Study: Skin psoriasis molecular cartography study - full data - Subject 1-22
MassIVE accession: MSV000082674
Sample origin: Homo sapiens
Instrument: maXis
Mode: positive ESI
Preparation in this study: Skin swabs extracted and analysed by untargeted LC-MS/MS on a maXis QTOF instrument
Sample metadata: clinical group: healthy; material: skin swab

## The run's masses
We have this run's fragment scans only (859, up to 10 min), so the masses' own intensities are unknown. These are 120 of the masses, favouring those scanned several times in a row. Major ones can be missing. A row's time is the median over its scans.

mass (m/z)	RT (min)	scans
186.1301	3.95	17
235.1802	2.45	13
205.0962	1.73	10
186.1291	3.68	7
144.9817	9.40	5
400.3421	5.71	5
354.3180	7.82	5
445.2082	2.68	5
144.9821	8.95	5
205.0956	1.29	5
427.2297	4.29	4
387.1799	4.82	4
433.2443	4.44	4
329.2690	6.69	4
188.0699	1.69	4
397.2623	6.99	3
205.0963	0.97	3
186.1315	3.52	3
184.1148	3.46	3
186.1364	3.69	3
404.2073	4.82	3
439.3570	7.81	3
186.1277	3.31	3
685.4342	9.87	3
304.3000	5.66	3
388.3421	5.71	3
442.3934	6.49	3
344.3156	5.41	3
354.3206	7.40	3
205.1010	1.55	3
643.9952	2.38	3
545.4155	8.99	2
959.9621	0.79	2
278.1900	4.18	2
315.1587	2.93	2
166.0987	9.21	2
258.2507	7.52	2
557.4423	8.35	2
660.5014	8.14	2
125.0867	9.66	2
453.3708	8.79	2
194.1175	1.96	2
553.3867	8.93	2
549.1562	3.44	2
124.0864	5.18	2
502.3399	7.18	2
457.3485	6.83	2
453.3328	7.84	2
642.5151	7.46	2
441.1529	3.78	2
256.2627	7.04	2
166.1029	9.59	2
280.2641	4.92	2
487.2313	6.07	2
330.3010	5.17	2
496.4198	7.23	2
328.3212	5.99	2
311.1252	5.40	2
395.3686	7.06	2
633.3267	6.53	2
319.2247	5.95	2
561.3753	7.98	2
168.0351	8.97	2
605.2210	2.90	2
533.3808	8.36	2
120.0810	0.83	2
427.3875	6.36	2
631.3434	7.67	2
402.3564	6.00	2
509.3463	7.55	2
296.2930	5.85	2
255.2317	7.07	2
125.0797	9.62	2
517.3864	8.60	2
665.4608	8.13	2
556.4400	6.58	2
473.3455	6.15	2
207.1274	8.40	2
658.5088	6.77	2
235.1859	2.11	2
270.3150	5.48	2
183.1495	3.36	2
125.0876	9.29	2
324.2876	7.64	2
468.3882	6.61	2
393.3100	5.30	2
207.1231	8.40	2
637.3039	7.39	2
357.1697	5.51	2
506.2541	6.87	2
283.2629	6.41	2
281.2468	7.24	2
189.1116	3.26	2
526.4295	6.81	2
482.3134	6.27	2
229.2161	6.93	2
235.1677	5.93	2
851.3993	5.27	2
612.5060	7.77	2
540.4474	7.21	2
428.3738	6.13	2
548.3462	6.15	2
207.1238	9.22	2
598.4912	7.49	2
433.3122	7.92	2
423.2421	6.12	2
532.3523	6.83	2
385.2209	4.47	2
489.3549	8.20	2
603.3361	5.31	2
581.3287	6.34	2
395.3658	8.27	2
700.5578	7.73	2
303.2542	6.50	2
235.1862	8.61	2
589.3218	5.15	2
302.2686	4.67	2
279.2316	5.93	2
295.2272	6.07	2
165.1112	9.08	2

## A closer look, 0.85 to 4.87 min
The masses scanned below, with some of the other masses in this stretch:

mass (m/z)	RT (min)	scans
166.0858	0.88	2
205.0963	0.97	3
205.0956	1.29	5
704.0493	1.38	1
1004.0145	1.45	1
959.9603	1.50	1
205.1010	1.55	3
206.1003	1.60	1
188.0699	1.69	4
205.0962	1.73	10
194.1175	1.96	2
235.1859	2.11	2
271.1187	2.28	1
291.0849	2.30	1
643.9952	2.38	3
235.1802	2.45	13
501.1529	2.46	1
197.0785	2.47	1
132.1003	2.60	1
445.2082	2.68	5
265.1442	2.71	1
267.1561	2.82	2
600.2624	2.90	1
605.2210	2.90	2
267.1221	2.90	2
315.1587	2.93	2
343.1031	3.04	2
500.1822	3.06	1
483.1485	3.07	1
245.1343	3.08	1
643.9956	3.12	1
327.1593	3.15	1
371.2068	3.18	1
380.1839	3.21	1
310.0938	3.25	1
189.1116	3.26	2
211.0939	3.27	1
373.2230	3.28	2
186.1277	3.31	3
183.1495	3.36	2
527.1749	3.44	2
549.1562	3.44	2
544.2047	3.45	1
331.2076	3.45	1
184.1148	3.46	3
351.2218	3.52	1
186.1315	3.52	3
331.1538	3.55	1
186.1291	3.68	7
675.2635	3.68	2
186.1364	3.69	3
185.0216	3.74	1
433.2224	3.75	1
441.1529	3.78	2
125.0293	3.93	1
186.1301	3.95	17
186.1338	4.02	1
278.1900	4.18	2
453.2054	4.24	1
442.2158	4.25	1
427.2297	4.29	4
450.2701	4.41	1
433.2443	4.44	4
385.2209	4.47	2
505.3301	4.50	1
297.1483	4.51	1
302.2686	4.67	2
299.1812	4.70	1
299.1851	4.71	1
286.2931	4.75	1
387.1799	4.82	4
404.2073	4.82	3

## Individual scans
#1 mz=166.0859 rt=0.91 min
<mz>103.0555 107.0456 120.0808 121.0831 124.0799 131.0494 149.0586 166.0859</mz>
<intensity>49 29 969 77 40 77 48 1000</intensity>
Neutral formula C9H11NO2 ([M+H]+); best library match Phenylalanine, SMILES NC(Cc1ccccc1)C(=O)O. Class: Carboxylic acids and derivatives.
Annotated peaks:
- 166.0859 C9H12NO2+ (precursor)
- 149.0586 C9H9O2+ (NH3 lost)
- 131.0494 C9H7O+ (H2O + NH3 lost)
- 120.0808 C8H10N+ (CH2O2 lost)

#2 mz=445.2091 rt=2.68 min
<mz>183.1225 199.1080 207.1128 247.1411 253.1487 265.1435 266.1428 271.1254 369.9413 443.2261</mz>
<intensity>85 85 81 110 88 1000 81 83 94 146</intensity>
Likely formula C21H32O10 ([M+H]+, ion C21H33O10+). A better scan would help confirm this.
Possible structures for C21H32O10 [M+H]+ (probability):
- dihydrophaseic acid 4-O-glucoside, CC(C=CC1(O)C2(C)COC1(C)CC(OC1OC(CO)C(O)C(O)C1O)C2)=CC(=O)O, p=0.29
- none of these, p=0.71
Annotated peaks:
- 265.1435 C15H21O4+ (C6H12O6 lost)

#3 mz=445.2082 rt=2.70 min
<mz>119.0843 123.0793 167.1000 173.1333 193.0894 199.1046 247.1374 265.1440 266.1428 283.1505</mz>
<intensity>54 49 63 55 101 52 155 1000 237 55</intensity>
[M+H]+ of C21H32O10; a weak lead is dihydrophaseic acid 4-O-glucoside, CC(C=CC1(O)C2(C)COC1(C)CC(OC1OC(CO)C(O)C(O)C1O)C2)=CC(=O)O or something close to it. A better scan would help confirm this.
Possible structures for C21H32O10 [M+H]+ (probability):
- dihydrophaseic acid 4-O-glucoside, CC(C=CC1(O)C2(C)COC1(C)CC(OC1OC(CO)C(O)C(O)C1O)C2)=CC(=O)O, p=0.47
- none of these, p=0.53
Annotated peaks:
- 265.1440 C15H21O4+ (C6H12O6 lost)
- 173.1333 C13H17+
- 123.0793 C8H11O+
- 119.0843 C9H11+

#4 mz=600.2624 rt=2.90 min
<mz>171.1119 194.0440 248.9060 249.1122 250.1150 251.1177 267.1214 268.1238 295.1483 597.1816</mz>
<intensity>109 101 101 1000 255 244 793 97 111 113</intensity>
[M+NH4]+ of C28H38O13; a weak lead is Lyoniresinol 9'-glucoside, COc1cc(C2c3c(cc(OC)c(O)c3OC)CC(CO)C2COC2OC(CO)C(O)C(O)C2O)cc(OC)c1O or something close to it. Class: Lignan glycosides.
Annotated peaks:
- 295.1483 C23H19+
- 267.1214 C14H19O5+
- 249.1122 C14H17O4+
- 194.0440 C9H8NO4+

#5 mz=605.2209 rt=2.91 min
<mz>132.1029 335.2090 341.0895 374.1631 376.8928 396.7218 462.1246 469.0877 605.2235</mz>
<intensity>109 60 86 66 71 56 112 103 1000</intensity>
Appears at about the same time as scan 4, and the two masses fit one molecule, C28H38O13, as [M+NH4]+ there and [M+Na]+ here. That would make the ion C28H38NaO13+.

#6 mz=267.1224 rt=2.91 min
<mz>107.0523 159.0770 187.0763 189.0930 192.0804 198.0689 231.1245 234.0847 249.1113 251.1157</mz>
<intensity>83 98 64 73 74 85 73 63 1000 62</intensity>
Best ion formula, uncertain: C14H19O5+.
Annotated peaks:
- 249.1113 C14H17O4+ (H2O lost)
- 187.0763 C12H11O2+

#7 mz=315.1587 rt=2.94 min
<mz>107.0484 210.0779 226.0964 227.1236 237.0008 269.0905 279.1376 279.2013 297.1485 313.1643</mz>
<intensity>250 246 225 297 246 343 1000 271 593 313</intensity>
Composition C19H23O4+; not identified further. Some main peaks are unassigned, so the spectrum may be mixed.

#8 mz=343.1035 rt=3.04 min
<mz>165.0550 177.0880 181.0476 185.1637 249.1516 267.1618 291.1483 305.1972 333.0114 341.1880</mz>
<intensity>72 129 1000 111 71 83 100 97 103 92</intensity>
Best ion formula, uncertain: C15H19O9+. A better scan would help confirm this. Some main peaks are unassigned, so the spectrum may be mixed.

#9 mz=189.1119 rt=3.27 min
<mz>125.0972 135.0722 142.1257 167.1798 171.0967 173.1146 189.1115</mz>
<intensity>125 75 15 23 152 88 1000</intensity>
Composition C9H17O4+; not identified further. A better scan would help confirm this.

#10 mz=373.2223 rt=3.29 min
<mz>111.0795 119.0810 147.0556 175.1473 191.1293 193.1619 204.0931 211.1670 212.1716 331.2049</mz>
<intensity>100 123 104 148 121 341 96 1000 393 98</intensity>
Likely formula C19H32O7 ([M+H]+, ion C19H33O7+). Some main peaks are unassigned, so the spectrum may be mixed.

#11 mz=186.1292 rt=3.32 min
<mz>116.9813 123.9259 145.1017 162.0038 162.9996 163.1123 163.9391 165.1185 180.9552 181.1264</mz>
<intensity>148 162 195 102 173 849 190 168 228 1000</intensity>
Fragments with one fitting formula: 145.1017 C11H13+. No formula scored well. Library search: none.

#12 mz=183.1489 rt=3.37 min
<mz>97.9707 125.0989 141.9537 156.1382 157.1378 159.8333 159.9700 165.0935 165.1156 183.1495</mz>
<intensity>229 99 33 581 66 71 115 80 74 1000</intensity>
Best ion formula, uncertain: C10H19N2O+.

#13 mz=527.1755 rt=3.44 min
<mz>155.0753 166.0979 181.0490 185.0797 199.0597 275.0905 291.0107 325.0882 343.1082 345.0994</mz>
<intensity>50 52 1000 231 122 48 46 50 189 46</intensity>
[M+H]+ of C24H30O13; a weak lead is COc1cc(C(=O)OCC2OC(Oc3cc(OC)c(OC)c(OC)c3)C(O)C(O)C2O)cc(OC)c1O or something close to it. Class: Tannins.
Possible structures for C24H30O13 [M+H]+ (probability):
- COc1cc(C(=O)OCC2OC(Oc3cc(OC)c(OC)c(OC)c3)C(O)C(O)C2O)cc(OC)c1O, p=0.12
- COc1cc(OC)c(OC2OC(COC(=O)c3cc(OC)c(O)c(OC)c3)C(O)C(O)C2O)c(OC)c1 (in silico), p=0.04
- none of these, p=0.84
Annotated peaks:
- 275.0905 C15H15O5+
- 199.0597 C9H11O5+
- 185.0797 C9H13O4+
- 181.0490 C9H9O4+

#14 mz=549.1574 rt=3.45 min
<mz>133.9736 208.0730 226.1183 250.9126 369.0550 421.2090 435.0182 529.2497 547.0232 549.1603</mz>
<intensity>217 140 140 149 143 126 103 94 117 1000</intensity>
Comes out with scan 13, and the two masses fit one molecule, C24H30O13, as [M+H]+ there and [M+Na]+ here. The ion is then C24H30NaO13+.

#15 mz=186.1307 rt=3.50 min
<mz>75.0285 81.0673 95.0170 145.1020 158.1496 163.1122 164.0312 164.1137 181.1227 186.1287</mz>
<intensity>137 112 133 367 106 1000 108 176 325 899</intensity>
No formula scored well. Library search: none.

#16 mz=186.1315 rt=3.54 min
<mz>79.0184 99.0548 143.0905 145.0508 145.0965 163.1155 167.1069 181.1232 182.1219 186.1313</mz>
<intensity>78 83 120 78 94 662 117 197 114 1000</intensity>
No formula scored well. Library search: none.

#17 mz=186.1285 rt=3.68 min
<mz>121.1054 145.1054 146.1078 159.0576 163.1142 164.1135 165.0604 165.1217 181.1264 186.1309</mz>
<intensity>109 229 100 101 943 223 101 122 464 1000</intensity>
No formula scored well. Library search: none.

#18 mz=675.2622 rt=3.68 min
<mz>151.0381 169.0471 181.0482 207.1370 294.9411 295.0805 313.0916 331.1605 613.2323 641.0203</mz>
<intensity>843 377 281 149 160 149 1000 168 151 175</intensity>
Best ion formula, uncertain: C34H43O14+. Class: Lignan glycosides.
Possible structures for C34H42O14 [M+H]+ (probability):
- COc1cc(CC(CO)C(CO)Cc2ccc(OC3OC(COC(=O)c4ccc(O)c(OC)c4)C(O)C(O)C3O)c(OC)c2)ccc1O, p=0.19
- none of these, p=0.81
Annotated peaks:
- 331.1605 C12H27O10+
- 313.0916 C14H17O8+
- 295.0805 C14H15O7+
- 207.1370 C13H19O2+
- 181.0482 C9H9O4+
- 151.0381 C8H7O3+

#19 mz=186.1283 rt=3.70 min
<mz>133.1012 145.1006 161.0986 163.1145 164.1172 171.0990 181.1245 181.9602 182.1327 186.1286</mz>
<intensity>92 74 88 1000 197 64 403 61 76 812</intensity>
Fragments with one fitting formula: 145.1006 C11H13+, 133.1012 C10H13+. No formula scored well. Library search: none.

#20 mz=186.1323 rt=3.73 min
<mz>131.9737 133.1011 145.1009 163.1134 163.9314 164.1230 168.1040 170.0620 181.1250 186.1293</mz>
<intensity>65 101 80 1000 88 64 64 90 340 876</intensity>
No formula scored well. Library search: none.

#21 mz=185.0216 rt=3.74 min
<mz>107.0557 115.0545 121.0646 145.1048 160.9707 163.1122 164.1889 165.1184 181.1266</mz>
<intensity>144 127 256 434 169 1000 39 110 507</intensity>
No formula scored well. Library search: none.

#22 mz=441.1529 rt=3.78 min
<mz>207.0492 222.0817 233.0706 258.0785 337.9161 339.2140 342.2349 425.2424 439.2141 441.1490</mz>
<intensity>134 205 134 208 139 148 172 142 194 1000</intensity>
Best ion formula, uncertain: C22H26NaO8+. A better scan would help confirm this. Some main peaks are unassigned, so the spectrum may be mixed.

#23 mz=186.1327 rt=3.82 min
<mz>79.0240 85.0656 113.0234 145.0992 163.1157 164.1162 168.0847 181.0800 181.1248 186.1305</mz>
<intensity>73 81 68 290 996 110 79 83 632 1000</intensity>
No formula scored well. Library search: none.

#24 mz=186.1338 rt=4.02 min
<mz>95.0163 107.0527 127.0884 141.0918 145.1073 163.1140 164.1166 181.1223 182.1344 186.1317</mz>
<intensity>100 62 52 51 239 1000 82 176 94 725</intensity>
Fragments with one fitting formula: 145.1073 C5H13N4O+. No formula scored well. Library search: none.

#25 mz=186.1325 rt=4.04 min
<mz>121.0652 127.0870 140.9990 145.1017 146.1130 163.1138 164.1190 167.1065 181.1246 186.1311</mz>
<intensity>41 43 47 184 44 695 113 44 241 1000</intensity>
No formula scored well. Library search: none.

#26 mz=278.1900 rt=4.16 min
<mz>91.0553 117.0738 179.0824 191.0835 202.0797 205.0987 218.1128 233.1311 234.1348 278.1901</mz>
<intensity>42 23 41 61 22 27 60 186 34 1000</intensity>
Composition C20H24N+; not identified further. A better scan would help confirm this.

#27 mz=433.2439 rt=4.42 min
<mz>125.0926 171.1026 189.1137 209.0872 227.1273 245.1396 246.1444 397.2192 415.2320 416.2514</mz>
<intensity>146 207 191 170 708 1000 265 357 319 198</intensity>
Best ion formula, uncertain: C21H37O9+.
Annotated peaks:
- 415.2320 C21H35O8+ (H2O lost)
- 397.2192 C21H33O7+ (2 H2O lost)
- 245.1396 C12H21O5+ (C9H16O4 lost)
- 227.1273 C12H19O4+
- 171.1026 C9H15O3+

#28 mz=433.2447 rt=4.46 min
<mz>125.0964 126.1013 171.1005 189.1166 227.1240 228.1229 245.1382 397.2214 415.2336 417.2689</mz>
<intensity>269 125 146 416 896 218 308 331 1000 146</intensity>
Best ion formula, uncertain: C22H33N4O5+.
Annotated peaks:
- 415.2336 C22H31N4O4+ (H2O lost)
- 397.2214 C22H29N4O3+ (2 H2O lost)
- 228.1229 C11H18NO4+
- 171.1005 C9H15O3+
- 125.0964 C8H13O+

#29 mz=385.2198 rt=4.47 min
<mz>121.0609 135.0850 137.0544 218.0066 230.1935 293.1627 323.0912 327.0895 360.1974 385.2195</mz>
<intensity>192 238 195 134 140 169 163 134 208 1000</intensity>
Best ion formula, uncertain: C20H33O7+. A better scan would help confirm this. Some main peaks are unassigned, so the spectrum may be mixed.

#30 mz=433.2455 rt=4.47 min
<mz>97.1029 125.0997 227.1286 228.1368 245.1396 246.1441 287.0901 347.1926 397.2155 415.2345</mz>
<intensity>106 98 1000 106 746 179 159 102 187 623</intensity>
Best ion formula, uncertain: C21H37O9+.
Annotated peaks:
- 415.2345 C21H35O8+ (H2O lost)
- 245.1396 C12H21O5+ (C9H16O4 lost)
- 227.1286 C12H19O4+

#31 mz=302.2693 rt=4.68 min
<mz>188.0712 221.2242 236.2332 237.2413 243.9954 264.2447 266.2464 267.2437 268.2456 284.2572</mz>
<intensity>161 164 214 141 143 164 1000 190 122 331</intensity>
Best ion formula, uncertain: C17H36NO3+.

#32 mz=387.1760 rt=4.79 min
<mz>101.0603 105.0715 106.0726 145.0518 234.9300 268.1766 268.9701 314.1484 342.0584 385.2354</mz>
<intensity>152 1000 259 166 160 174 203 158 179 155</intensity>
Fragments with one fitting formula: 101.0603 C5H9O2+. No formula scored well. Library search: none.

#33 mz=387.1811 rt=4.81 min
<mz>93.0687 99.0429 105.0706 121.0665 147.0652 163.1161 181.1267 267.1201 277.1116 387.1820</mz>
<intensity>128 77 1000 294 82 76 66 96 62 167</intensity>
Best ion formula, uncertain: C22H27O6+.
Possible structures for C22H26O6 [M+H]+ (probability):
- Cc1ccc(C2OC3COC(c4ccc(C)cc4)OC3C(C(O)CO)O2)cc1, p=0.48
- none of these, p=0.52
Annotated peaks:
- 387.1820 C22H27O6+ (precursor)
- 147.0652 C6H11O4+
- 105.0706 C8H9+
- 99.0429 C5H7O2+
- 93.0687 C7H9+

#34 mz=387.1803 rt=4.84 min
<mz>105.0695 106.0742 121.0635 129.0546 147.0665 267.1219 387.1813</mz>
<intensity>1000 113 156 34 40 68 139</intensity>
[M+H]+ of C22H26O6; best candidate, uncertain: Cc1ccc(C2OC3COC(c4ccc(C)cc4)OC3C(C(O)CO)O2)cc1.
Possible structures for C22H26O6 [M+H]+ (probability):
- Cc1ccc(C2OC3COC(c4ccc(C)cc4)OC3C(C(O)CO)O2)cc1, p=0.51
- Cc1ccc(C2OCC(C3OC(c4ccc(C)cc4)OC3C(O)CO)O2)cc1, p=0.05
- Cc1ccc(C2OCC(C(O)C(O)C3COC(c4ccc(C)cc4)O3)O2)cc1, p=0.04
- none of these, p=0.40
Annotated peaks:
- 387.1813 C22H27O6+ (precursor)
- 267.1219 C14H19O5+ (C8H8O lost)
- 121.0635 C8H9O+
- 105.0695 C8H9+

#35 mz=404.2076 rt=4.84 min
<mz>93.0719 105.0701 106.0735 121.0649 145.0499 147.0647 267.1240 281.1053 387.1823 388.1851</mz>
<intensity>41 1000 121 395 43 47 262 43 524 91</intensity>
Appears at about the same time as scan 34, and the two masses fit one molecule, C22H26O6, as [M+H]+ there and [M+NH4]+ here. The ion is then C22H30NO6+.
Possible structures for C22H26O6 [M+NH4]+ (probability):
- Cc1ccc(C2OC3COC(c4ccc(C)cc4)OC3C(C(O)CO)O2)cc1, p=0.47
- Cc1cccc(C2OC3COC(c4cccc(C)c4)OC3C(C(O)CO)O2)c1, p=0.06
- Cc1ccccc1C1OC2COC(c3ccccc3C)OC2C(C(O)CO)O1, p=0.05
- Cc1ccc(C2OCC(C3OC(c4ccc(C)cc4)OC3C(O)CO)O2)cc1, p=0.04
- none of these, p=0.38
Annotated peaks:
- 387.1823 C22H27O6+ (NH3 lost)
- 267.1240 C14H19O5+ (C8H11NO lost)
- 147.0647 C6H11O4+
- 145.0499 C6H9O4+
- 121.0649 C8H9O+
- 105.0701 C8H9+

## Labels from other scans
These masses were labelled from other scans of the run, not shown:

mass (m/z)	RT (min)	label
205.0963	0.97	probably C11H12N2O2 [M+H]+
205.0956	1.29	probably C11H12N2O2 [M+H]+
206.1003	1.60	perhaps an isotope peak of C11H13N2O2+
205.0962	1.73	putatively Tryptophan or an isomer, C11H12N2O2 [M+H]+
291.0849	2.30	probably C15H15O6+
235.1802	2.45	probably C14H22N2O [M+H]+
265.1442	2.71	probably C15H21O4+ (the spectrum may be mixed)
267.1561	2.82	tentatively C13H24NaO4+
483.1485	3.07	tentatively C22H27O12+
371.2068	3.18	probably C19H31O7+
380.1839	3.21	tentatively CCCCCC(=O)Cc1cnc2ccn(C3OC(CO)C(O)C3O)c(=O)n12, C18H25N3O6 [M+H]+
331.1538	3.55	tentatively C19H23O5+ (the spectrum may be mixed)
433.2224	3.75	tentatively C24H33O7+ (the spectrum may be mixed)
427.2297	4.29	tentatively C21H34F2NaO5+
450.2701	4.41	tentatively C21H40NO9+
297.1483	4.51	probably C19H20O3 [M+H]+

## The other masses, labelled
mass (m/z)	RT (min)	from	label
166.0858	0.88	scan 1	putatively Phenylalanine, C9H11NO2 [M+H]+
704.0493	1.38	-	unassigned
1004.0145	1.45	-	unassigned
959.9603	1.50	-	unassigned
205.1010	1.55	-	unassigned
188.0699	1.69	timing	probably [M+H-NH3]+ of the molecule that gives 205.0962 (putatively Tryptophan or an isomer)
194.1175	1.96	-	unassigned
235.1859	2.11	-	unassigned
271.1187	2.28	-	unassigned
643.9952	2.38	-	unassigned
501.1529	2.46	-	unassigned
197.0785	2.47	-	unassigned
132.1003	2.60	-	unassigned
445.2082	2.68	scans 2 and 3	tentatively dihydrophaseic acid 4-O-glucoside or an isomer, C21H32O10 [M+H]+
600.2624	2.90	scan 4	tentatively Lyoniresinol 9'-glucoside or an isomer, C28H38O13 [M+NH4]+
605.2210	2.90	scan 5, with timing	probably [M+Na]+ of the molecule that gives 600.2624 (tentatively Lyoniresinol 9'-glucoside or an isomer)
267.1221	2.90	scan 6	tentatively C14H19O5+
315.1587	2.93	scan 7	probably C19H23O4+ (the spectrum may be mixed)
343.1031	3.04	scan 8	tentatively C15H19O9+ (the spectrum may be mixed)
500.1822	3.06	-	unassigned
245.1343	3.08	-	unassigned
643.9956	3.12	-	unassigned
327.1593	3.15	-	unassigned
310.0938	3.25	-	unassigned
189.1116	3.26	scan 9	probably C9H17O4+
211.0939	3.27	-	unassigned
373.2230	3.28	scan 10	probably C19H32O7 [M+H]+ (the spectrum may be mixed)
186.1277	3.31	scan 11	unassigned
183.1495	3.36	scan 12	tentatively C10H19N2O+
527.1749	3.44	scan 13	tentatively COc1cc(C(=O)OCC2OC(Oc3cc(OC)c(OC)c(OC)c3)C(O)C(O)C2O)cc(OC)c1O or an isomer, C24H30O13 [M+H]+
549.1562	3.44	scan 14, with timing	probably [M+Na]+ of the molecule that gives 527.1749 (C24H30O13)
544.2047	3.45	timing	probably [M+NH4]+ of the molecule that gives 527.1749 (C24H30O13)
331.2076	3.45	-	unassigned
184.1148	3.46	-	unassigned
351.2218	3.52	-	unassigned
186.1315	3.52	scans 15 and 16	unassigned
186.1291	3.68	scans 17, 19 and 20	unassigned
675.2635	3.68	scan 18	tentatively C34H43O14+
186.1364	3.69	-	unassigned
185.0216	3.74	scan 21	unassigned
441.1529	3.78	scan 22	tentatively C22H26NaO8+ (the spectrum may be mixed)
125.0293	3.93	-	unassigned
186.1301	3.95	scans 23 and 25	unassigned
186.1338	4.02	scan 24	unassigned
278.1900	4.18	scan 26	probably C20H24N+
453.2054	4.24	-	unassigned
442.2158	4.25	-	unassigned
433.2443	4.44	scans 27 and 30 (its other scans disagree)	tentatively C21H37O9+
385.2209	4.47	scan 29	tentatively C20H33O7+ (the spectrum may be mixed)
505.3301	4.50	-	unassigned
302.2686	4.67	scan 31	tentatively C17H36NO3+
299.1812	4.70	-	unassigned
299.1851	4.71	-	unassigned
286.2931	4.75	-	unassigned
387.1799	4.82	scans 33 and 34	tentatively Cc1ccc(C2OC3COC(c4ccc(C)cc4)OC3C(C(O)CO)O2)cc1, C22H26O6 [M+H]+
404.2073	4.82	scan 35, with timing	probably [M+NH4]+ of the molecule that gives 387.1799 (C22H26O6)

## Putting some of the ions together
- At 1.73 min, 2 masses probably come from one molecule, putatively Tryptophan or an isomer (C11H12N2O2): 205.0962 [M+H]+ and 188.0699 [M+H-NH3]+.
- At 2.90 min, 2 masses probably come from one molecule, tentatively Lyoniresinol 9'-glucoside or an isomer (C28H38O13): 600.2624 [M+NH4]+ and 605.2210 [M+Na]+.
- At 3.44 min, 3 masses probably come from one molecule, tentatively COc1cc(C(=O)OCC2OC(Oc3cc(OC)c(OC)c(OC)c3)C(O)C(O)C2O)cc(OC)c1O or an isomer (C24H30O13): 527.1749 [M+H]+, 549.1562 [M+Na]+ and 544.2047 [M+NH4]+.
- At 4.82 min, 2 masses probably come from one molecule, tentatively Cc1ccc(C2OC3COC(c4ccc(C)cc4)OC3C(C(O)CO)O2)cc1 (C22H26O6): 387.1799 [M+H]+ and 404.2073 [M+NH4]+.